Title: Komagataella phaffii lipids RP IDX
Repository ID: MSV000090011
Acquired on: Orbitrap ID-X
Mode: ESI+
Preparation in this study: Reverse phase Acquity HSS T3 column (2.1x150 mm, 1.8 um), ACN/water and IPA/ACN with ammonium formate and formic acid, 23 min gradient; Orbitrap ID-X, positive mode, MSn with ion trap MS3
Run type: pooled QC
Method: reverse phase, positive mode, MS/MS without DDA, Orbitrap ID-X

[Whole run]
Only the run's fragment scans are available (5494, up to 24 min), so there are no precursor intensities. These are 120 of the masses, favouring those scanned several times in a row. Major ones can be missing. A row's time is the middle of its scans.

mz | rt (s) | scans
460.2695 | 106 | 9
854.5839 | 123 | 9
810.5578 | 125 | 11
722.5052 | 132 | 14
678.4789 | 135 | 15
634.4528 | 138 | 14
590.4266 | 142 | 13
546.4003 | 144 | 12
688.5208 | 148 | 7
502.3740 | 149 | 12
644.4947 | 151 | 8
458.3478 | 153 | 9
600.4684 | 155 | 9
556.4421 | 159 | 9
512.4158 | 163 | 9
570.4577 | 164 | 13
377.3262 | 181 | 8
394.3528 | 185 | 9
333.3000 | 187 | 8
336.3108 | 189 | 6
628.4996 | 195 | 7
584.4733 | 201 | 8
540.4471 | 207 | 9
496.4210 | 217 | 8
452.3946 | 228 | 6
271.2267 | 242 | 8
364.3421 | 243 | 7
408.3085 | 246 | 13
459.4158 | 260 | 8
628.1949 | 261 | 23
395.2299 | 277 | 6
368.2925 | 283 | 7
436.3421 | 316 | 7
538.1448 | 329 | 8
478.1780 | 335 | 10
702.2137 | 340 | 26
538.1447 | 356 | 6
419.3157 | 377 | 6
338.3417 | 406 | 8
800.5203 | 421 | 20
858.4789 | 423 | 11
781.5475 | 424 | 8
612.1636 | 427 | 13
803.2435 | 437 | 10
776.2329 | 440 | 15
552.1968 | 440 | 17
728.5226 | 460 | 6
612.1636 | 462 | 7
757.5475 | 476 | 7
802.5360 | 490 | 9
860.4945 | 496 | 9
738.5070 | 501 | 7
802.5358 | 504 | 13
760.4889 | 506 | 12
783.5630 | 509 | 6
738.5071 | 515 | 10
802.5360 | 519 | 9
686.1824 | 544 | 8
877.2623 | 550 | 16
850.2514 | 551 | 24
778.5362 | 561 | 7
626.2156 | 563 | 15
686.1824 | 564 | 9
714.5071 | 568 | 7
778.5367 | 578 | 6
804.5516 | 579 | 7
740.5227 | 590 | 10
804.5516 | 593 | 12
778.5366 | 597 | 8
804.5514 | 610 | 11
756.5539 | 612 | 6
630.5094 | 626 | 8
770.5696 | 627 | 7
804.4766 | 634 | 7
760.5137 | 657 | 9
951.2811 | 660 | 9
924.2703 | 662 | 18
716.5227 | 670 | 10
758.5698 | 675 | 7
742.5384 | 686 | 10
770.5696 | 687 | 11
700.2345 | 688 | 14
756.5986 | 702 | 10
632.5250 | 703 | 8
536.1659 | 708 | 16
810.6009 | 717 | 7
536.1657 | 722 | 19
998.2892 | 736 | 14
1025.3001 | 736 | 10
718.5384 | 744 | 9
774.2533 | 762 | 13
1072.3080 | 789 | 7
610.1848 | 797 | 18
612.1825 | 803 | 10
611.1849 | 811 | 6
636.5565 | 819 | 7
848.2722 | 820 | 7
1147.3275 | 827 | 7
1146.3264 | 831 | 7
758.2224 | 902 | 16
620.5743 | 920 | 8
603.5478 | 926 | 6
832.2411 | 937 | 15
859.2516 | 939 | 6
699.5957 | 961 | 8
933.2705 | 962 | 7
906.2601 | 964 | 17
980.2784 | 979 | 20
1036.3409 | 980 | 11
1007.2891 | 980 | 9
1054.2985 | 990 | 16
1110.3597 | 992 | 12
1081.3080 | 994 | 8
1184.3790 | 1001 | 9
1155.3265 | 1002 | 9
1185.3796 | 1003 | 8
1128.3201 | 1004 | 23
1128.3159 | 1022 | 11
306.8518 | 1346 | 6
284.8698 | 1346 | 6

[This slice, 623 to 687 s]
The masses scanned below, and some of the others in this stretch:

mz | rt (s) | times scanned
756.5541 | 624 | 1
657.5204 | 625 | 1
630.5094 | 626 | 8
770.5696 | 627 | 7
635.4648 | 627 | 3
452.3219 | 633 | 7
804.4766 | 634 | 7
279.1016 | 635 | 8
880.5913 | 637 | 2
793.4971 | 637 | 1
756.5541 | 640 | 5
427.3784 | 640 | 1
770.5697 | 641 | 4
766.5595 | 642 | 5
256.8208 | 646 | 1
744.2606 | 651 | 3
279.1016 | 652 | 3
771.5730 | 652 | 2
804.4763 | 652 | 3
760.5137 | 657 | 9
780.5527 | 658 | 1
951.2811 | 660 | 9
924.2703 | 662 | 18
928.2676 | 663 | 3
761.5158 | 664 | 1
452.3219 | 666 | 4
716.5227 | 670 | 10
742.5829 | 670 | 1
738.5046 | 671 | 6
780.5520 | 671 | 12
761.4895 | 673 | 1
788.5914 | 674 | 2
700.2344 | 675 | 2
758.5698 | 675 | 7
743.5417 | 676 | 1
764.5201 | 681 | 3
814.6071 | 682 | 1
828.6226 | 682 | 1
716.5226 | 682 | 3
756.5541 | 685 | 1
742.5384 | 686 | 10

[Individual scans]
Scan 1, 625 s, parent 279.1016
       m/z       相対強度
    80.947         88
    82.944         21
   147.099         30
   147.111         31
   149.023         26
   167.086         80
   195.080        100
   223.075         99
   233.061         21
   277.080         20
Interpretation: Best ion formula, uncertain: C18H15O3+. The call may need more than this one scan.
Annotated peaks:
m/z 223.075 C15H11O2+
m/z 195.080 C14H11O+
m/z 167.086 C13H11+
m/z 149.023 C8H5O3+
Candidates for C18H14O3 [M+H]+, with the chance of each:
2-ethoxy-3-phenylnaphthalene-1,4-dione, CCOC1=C(c2ccccc2)C(=O)c2ccccc2C1=O, p=0.23
not listed, p=0.77

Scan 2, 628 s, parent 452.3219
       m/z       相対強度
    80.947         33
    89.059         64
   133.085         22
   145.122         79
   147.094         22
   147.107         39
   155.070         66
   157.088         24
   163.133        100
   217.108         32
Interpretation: Composition C22H46NO8+; not identified further.
Annotated peaks:
m/z 163.133 C8H19O3+
m/z 157.088 C11H11N+•
m/z 155.070 C8H11O3+
m/z 145.122 C8H17O2+
m/z 133.085 C6H13O3+
m/z 89.059 C4H9O2+

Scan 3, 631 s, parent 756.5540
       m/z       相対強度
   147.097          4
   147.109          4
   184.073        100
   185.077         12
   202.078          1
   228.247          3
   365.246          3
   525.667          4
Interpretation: Lipid: PC 34:3 (C42H78NO8P, [M+H]+).
Annotated peaks:
m/z 184.073 C5H15NO4P+

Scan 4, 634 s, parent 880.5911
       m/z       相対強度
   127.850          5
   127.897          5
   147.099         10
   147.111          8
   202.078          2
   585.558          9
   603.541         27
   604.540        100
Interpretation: Best ion formula, uncertain: C45H87NO13P+.
Annotated peaks:
m/z 604.540 C35H75NO4P+
m/z 585.558 C40H73O2+

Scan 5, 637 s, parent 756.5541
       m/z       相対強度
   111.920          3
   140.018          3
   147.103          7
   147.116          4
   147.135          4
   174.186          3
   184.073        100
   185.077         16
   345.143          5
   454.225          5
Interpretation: PC 34:3, C42H78NO8P, [M+H]+; phosphatidylcholine by its class-specific fragments.
Annotated peaks:
m/z 184.073 C5H15NO4P+

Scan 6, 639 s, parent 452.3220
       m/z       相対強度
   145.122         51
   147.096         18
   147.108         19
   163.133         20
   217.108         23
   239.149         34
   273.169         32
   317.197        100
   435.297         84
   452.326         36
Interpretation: Composition C22H46NO8+; not identified further. This scan alone may not settle the call.

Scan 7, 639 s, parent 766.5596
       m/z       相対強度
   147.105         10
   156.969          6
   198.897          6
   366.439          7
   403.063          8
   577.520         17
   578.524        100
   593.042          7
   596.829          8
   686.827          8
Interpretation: C40H81NO10P+; most likely C40H77O10P as [M+NH4]+. No structure assigned. This scan alone may not settle the call.

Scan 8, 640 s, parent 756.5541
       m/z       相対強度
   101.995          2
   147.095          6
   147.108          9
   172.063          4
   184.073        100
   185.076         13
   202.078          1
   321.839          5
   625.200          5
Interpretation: Level 3: PC 34:3 | C42H78NO8P | [M+H]+.
Annotated peaks:
m/z 184.073 C5H15NO4P+

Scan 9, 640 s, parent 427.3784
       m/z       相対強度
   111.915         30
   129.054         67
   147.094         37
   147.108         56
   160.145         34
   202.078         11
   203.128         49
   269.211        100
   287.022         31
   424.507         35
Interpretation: C26H51O4+; most likely C26H50O4 as [M+H]+. No structure assigned.
Annotated peaks:
m/z 269.211 C16H29O3+
m/z 203.128 C10H19O4+
m/z 129.054 C6H9O3+
Candidates for C26H50O4 [M+H]+, with the chance of each:
bis(8-methylnonyl) hexanedioate, CC(C)CCCCCCCOC(=O)CCCCC(=O)OCCCCCCCC(C)C, p=0.14
didecyl hexanedioate, CCCCCCCCCCOC(=O)CCCCC(=O)OCCCCCCCCCC, p=0.03
not listed, p=0.83

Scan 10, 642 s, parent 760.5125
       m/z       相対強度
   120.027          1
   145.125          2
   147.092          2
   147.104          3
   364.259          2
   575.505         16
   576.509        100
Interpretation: Composition C40H75NO10P+; not identified further.
Annotated peaks:
m/z 576.509 C37H68O4+•

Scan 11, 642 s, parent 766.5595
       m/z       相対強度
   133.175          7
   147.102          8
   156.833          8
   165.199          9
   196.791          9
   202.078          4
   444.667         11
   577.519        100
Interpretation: phosphatidylglycerol (or its isomer BMP); PG 34:1; C40H77O10P; [M+NH4]+.
Annotated peaks:
m/z 577.519 C37H69O4+
m/z 147.102 C7H15O3+

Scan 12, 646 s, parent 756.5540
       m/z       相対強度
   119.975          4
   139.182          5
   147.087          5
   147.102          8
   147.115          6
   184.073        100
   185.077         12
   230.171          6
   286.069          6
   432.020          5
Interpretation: Level 3: PC 34:3 | C42H78NO8P | [M+H]+.
Annotated peaks:
m/z 184.073 C5H15NO4P+
m/z 147.102 C7H15O3+

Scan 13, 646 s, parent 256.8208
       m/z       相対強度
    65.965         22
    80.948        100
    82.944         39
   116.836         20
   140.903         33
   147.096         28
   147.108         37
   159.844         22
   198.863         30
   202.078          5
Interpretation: Likely inorganic or metal-containing ion.

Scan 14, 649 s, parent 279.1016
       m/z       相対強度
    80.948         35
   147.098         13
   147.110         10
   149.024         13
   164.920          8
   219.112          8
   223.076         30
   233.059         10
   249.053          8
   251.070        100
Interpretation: Best ion formula, uncertain: C18H15O3+.
Annotated peaks:
m/z 251.070 C16H11O3+
m/z 249.053 C16H9O3+
m/z 233.059 C16H9O2+
m/z 223.076 C15H11O2+
m/z 149.024 C8H5O3+

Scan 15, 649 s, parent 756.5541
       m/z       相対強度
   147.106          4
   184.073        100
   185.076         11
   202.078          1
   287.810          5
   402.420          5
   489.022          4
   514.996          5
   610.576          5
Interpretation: Lipid: PC 34:3 (C42H78NO8P, [M+H]+).
Annotated peaks:
m/z 610.576 C38H76NO4+
m/z 184.073 C5H15NO4P+

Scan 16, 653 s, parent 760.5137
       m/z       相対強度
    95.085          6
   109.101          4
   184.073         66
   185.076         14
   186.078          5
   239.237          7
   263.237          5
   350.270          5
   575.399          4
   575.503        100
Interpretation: PS 34:2, C40H74NO10P, [M+H]+; phosphatidylserine by its class-specific fragments. Only the total of carbons and double bonds is known.
Annotated peaks:
m/z 575.503 C37H67O4+
m/z 263.237 C18H31O+
m/z 239.237 C16H31O+
m/z 95.085 C7H11+

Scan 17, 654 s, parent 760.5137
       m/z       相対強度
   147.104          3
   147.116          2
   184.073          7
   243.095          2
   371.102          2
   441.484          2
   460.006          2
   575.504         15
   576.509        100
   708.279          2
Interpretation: [M+H]+ of PS 34:2, C40H74NO10P.
Annotated peaks:
m/z 576.509 C33H71NO4P+
m/z 184.073 C5H15NO4P+

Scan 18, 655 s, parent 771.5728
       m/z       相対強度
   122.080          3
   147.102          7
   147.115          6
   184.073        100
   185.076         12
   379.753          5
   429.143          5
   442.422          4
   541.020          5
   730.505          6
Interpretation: Best ion formula, uncertain: C43H81NO8P+. What was isolated is the M+1 isotope of that ion.

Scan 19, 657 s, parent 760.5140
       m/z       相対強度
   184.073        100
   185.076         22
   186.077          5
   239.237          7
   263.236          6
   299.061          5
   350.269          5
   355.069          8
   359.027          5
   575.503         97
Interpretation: Fragments are those of a phosphatidylserine. Mass fits PS 34:2, C40H74NO10P, as [M+H]+.
Annotated peaks:
m/z 575.503 C37H67O4+
m/z 350.269 C21H36NO3+
m/z 263.236 C18H31O+
m/z 239.237 C16H31O+

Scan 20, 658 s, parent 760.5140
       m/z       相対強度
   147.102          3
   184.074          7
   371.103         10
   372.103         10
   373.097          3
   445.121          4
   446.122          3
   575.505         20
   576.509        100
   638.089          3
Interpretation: Composition C40H75NO10P+; not identified further. Likely class: Glycerophospholipids.
Annotated peaks:
m/z 576.509 C37H68O4+•
m/z 371.103 C20H20O5P+
m/z 184.074 C5H15NO4P+

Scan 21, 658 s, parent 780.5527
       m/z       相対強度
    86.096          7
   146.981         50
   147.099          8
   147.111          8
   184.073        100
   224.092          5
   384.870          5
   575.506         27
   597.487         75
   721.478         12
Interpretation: Composition C42H80NNaO8P+; not identified further. Likely class: Glycerophospholipids.
Annotated peaks:
m/z 721.478 C39H71NaO8P+
m/z 597.487 C39H65O4+
m/z 575.506 C40H65NO+•
m/z 224.092 C11H14NO4+
m/z 146.981 C2H5NaO4P+
m/z 86.096 C5H12N+

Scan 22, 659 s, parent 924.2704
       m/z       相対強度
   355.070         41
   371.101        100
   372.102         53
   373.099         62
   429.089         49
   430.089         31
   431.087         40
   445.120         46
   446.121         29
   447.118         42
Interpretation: Likely siloxane background ion. This scan alone may not settle the call.

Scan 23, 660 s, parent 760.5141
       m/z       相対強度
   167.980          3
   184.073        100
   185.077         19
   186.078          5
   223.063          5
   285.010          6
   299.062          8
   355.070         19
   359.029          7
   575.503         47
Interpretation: phosphatidylserine; PS 34:2; C40H74NO10P; [M+H]+.
Annotated peaks:
m/z 575.503 C37H67O4+

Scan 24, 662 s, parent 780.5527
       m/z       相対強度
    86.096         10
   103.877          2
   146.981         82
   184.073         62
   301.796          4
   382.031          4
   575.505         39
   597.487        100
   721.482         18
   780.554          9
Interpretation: C42H80NNaO8P+; most likely C42H80NO8P as [M+Na]+. No structure assigned.
Annotated peaks:
m/z 780.554 precursor
m/z 597.487 C39H65O4+
m/z 575.505 C40H65NO+•
m/z 146.981 C2H5NaO4P+
m/z 86.096 C5H12N+

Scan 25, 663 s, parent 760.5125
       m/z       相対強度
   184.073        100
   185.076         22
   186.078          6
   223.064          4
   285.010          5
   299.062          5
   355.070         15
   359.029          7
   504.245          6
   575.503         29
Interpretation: C40H75NO10P+; most likely C40H74NO10P as [M+H]+. No structure assigned.
Annotated peaks:
m/z 575.503 C37H67O4+
m/z 184.073 C5H15NO4P+

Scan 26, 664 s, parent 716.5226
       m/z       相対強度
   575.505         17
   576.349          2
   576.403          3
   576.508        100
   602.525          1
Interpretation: Composition C39H75NO8P+; not identified further. Likely class: Glycerophospholipids.
Annotated peaks:
m/z 576.508 C37H68O4+•

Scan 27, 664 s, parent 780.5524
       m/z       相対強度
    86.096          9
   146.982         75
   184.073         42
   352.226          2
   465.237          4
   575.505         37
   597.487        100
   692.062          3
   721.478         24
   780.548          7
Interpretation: C42H80NNaO8P+; most likely C42H80NO8P as [M+Na]+. No structure assigned.
Annotated peaks:
m/z 780.548 precursor
m/z 721.478 C39H71NaO8P+
m/z 597.487 C39H65O4+
m/z 575.505 C40H65NO+•
m/z 465.237 C23H39NaO6P+
m/z 146.982 C2H5NaO4P+
m/z 86.096 C5H12N+

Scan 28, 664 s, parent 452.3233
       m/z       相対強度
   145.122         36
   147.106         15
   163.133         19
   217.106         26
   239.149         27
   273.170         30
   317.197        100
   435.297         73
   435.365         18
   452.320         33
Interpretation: Best ion formula, uncertain: C22H46NO8+.

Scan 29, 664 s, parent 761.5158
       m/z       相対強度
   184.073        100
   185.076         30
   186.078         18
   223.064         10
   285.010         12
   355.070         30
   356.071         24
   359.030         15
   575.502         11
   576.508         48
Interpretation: Composition C40H75NO10P+; not identified further. What was isolated is the M+1 isotope of that ion.

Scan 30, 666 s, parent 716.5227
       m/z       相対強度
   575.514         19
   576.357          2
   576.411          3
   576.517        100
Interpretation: Best ion formula, uncertain: C39H75NO8P+.

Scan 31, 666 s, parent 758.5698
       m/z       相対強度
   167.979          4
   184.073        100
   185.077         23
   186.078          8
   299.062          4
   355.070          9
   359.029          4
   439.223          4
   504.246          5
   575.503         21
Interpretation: Fragments are those of a phosphatidylcholine. Mass fits PC 34:2, C42H80NO8P, as [M+H]+.
Annotated peaks:
m/z 575.503 C37H67O4+
m/z 184.073 C5H15NO4P+

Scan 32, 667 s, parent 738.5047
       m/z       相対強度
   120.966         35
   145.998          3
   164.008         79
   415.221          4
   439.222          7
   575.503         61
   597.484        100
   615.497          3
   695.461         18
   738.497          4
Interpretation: C39H74NNaO8P+; most likely C39H74NO8P as [M+Na]+. No structure assigned.
Annotated peaks:
m/z 738.497 precursor
m/z 695.461 C37H69NaO8P+
m/z 575.503 C37H67O4+
m/z 415.221 C19H37NaO6P+
m/z 164.008 C2H8NNaO4P+

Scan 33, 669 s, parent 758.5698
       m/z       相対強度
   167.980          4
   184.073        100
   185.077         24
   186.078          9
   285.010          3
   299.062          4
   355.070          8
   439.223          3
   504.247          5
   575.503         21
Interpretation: phosphatidylcholine; PC 34:2; C42H80NO8P; [M+H]+.
Annotated peaks:
m/z 575.503 C37H67O4+
m/z 184.073 C5H15NO4P+

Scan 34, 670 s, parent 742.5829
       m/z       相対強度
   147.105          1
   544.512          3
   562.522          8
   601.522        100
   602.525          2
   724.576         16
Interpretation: Best ion formula, uncertain: C42H80NO9+. This scan alone may not settle the call.

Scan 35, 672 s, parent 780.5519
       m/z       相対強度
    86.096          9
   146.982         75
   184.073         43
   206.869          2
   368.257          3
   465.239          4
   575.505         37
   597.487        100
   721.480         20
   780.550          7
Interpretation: C42H80NNaO8P+; most likely C42H80NO8P as [M+Na]+. No structure assigned.
Annotated peaks:
m/z 780.550 precursor
m/z 597.487 C39H65O4+
m/z 575.505 C40H65NO+•
m/z 146.982 C2H5NaO4P+
m/z 86.096 C5H12N+

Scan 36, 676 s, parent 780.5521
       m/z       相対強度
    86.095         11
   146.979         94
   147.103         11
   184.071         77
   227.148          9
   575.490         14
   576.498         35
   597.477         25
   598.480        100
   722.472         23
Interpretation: C42H80NNaO8P+; most likely C42H80NO8P as [M+Na]+. No structure assigned. This ion alone may not settle the call.
Annotated peaks:
m/z 722.472 C38H70NNaO8P+
m/z 576.498 C36H66NO4+
m/z 147.103 C10H13N+•

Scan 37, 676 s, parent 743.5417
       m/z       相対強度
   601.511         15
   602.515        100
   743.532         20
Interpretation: Probably PE 36:3, C41H76NO8P, as [M+H]+. What was isolated is the M+1 isotope of that ion.

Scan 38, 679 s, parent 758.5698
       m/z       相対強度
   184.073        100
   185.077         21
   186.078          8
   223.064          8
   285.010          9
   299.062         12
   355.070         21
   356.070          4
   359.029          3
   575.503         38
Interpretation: phosphatidylcholine; PC 34:2; C42H80NO8P; [M+H]+.
Annotated peaks:
m/z 575.503 C37H67O4+
m/z 184.073 C5H15NO4P+

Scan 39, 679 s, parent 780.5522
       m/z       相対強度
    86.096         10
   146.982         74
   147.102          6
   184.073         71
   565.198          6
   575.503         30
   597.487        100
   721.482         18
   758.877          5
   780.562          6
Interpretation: C42H80NNaO8P+; most likely C42H80NO8P as [M+Na]+. No structure assigned.
Annotated peaks:
m/z 597.487 C39H65O4+
m/z 575.503 C37H67O4+
m/z 146.982 C2H5NaO4P+
m/z 86.096 C5H12N+

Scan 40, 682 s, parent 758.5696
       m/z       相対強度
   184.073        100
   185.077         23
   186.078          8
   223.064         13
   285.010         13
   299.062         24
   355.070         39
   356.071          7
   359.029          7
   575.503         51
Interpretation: PC 34:2, C42H80NO8P, [M+H]+; phosphatidylcholine by its class-specific fragments.
Annotated peaks:
m/z 575.503 C37H67O4+
m/z 184.073 C5H15NO4P+

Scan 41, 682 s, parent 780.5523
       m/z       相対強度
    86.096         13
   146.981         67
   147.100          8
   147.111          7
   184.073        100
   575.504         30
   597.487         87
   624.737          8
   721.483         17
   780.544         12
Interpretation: Composition C42H80NNaO8P+; not identified further.
Annotated peaks:
m/z 780.544 precursor
m/z 597.487 C39H65O4+
m/z 575.504 C37H67O4+
m/z 146.981 C2H5NaO4P+
m/z 86.096 C5H12N+

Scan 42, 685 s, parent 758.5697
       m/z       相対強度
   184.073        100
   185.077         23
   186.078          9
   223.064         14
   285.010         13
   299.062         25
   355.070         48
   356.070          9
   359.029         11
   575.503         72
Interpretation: phosphatidylcholine; PC 34:2; C42H80NO8P; [M+H]+.
Annotated peaks:
m/z 575.503 C37H67O4+
m/z 184.073 C5H15NO4P+

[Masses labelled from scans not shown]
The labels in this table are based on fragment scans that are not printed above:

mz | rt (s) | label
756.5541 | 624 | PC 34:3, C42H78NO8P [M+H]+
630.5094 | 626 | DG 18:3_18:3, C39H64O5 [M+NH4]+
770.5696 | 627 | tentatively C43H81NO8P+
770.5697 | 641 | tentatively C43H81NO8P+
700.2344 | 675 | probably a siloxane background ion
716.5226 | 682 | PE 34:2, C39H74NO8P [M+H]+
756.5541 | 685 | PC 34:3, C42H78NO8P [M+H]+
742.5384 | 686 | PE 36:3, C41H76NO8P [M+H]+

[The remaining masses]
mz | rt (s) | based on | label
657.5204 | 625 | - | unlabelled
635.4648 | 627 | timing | probably [M+Na]+ of the molecule that gives 630.5094 (DG 18:3_18:3)
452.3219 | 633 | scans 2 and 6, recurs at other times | C22H46NO8+ (perhaps background, or a peak's tail)
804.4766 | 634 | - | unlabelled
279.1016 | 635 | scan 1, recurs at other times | tentatively C18H15O3+ (perhaps background, or a peak's tail)
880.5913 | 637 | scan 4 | tentatively C45H87NO13P+
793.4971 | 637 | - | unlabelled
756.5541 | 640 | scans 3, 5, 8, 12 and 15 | PC 34:3, C42H78NO8P [M+H]+
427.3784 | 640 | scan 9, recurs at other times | probably C26H50O4 [M+H]+ (perhaps background, or a peak's tail)
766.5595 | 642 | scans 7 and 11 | PG 34:1 or its isomer BMP, C40H77O10P [M+NH4]+
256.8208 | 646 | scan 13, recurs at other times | probably an inorganic or metal-containing ion (perhaps background, or a peak's tail)
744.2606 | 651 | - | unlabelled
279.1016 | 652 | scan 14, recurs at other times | tentatively C18H15O3+ (perhaps background, or a peak's tail)
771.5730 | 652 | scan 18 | perhaps an isotope peak of C43H81NO8P+
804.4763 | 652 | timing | probably [M+2Na-H]+ of the molecule that gives 760.5137 (PS 34:2)
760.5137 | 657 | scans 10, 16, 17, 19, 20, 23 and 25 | PS 34:2, C40H74NO10P [M+H]+
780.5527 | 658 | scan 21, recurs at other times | C42H80NNaO8P+ (perhaps background, or a peak's tail)
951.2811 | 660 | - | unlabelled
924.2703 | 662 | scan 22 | probably a siloxane background ion
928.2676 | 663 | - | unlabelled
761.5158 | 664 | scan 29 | perhaps an isotope peak of C40H75NO10P+
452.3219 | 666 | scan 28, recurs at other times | tentatively C22H46NO8+ (perhaps background, or a peak's tail)
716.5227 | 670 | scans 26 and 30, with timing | probably [M+H]+ of the molecule that gives 738.5046 (C39H74NO8P)
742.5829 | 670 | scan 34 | tentatively C42H80NO9+
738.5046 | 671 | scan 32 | probably C39H74NO8P [M+Na]+
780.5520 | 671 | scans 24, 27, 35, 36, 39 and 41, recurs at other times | probably C42H80NO8P [M+Na]+ (perhaps background, or a peak's tail)
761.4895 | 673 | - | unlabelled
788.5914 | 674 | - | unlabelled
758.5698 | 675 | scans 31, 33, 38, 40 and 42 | PC 34:2, C42H80NO8P [M+H]+
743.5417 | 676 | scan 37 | perhaps an isotope peak of C41H77NO8P+
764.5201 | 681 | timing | probably [M+Na]+ of the molecule that gives 742.5384 (PE 36:3)
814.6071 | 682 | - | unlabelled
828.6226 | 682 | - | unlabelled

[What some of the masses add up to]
- At 626 s, 2 masses probably come from one molecule, DG 18:3_18:3 (C39H64O5): 630.5094 [M+NH4]+ and 635.4648 [M+Na]+.
- At 657 s, 2 masses probably come from one molecule, PS 34:2 (C40H74NO10P): 760.5137 [M+H]+ and 804.4763 [M+2Na-H]+.
- At 671 s, 2 masses probably come from one molecule, C39H74NO8P: 738.5046 [M+Na]+ and 716.5227 [M+H]+.
- At 686 s, 2 masses probably come from one molecule, PE 36:3 (C41H76NO8P): 742.5384 [M+H]+ and 764.5201 [M+Na]+.